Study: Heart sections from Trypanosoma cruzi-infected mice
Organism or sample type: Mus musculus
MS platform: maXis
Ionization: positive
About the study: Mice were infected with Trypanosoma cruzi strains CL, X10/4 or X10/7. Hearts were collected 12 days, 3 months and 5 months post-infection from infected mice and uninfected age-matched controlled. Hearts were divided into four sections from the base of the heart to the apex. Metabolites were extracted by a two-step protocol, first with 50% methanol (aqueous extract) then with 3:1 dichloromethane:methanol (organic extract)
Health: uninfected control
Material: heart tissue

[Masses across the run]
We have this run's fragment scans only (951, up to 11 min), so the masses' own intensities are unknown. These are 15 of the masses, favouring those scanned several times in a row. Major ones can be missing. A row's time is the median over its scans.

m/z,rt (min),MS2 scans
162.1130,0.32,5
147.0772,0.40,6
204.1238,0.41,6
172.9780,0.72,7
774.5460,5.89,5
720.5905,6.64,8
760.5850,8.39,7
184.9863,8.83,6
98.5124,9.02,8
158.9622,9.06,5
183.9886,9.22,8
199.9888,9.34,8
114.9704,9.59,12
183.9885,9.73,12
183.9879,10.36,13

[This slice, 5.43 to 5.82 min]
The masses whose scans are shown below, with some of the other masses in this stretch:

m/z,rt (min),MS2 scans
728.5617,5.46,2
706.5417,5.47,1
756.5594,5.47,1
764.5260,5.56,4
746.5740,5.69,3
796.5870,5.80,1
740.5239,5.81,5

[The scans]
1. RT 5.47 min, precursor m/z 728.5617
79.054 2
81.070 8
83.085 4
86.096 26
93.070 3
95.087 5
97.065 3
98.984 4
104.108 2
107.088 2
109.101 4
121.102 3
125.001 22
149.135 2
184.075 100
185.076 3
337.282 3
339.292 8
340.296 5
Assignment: Best ion formula, uncertain: C41H79NO7P+. Likely class: Glycerophospholipids.
Assigned peaks: 81.070 = C6H9+ | 83.085 = C6H11+ | 86.096 = C5H12N+ | 95.087 = C7H11+ | 98.984 = H4O4P+ | 109.101 = C8H13+

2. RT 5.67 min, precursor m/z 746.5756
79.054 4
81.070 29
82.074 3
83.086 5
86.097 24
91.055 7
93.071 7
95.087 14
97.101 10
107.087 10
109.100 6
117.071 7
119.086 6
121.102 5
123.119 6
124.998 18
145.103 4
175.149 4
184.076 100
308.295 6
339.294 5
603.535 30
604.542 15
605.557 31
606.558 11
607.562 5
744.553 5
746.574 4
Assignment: Best ion formula, uncertain: C41H81NO8P+. Likely class: Glycerophospholipids.
Assigned peaks: 79.054 = C6H7+ | 81.070 = C6H9+ | 83.086 = C6H11+ | 86.097 = C5H12N+ | 91.055 = C7H7+ | 93.071 = C7H9+ | 97.101 = C7H13+ | 109.100 = C8H13+ | 117.071 = C9H9+ | 119.086 = C9H11+ | 121.102 = C9H13+ | 175.149 = C13H19+ | 308.295 = C20H38NO+ | 603.535 = C39H71O4+ | 604.542 = C35H75NO4P+ | 746.574 = precursor

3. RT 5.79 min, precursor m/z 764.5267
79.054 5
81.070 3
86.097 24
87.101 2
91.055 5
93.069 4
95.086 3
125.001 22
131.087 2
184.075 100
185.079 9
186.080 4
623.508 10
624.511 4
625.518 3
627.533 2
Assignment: Best ion formula, uncertain: C43H75NO8P+. Likely class: Glycerophospholipids.
Assigned peaks: 79.054 = C6H7+ | 86.097 = C5H12N+ | 91.055 = C7H7+ | 623.508 = C41H67O4+

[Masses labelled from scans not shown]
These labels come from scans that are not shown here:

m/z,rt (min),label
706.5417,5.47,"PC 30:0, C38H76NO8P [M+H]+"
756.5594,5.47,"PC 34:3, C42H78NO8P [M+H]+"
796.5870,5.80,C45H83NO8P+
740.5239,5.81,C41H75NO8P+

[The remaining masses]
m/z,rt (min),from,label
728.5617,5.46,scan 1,tentatively C41H79NO7P+
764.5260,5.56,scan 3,tentatively C43H75NO8P+
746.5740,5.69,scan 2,tentatively C41H81NO8P+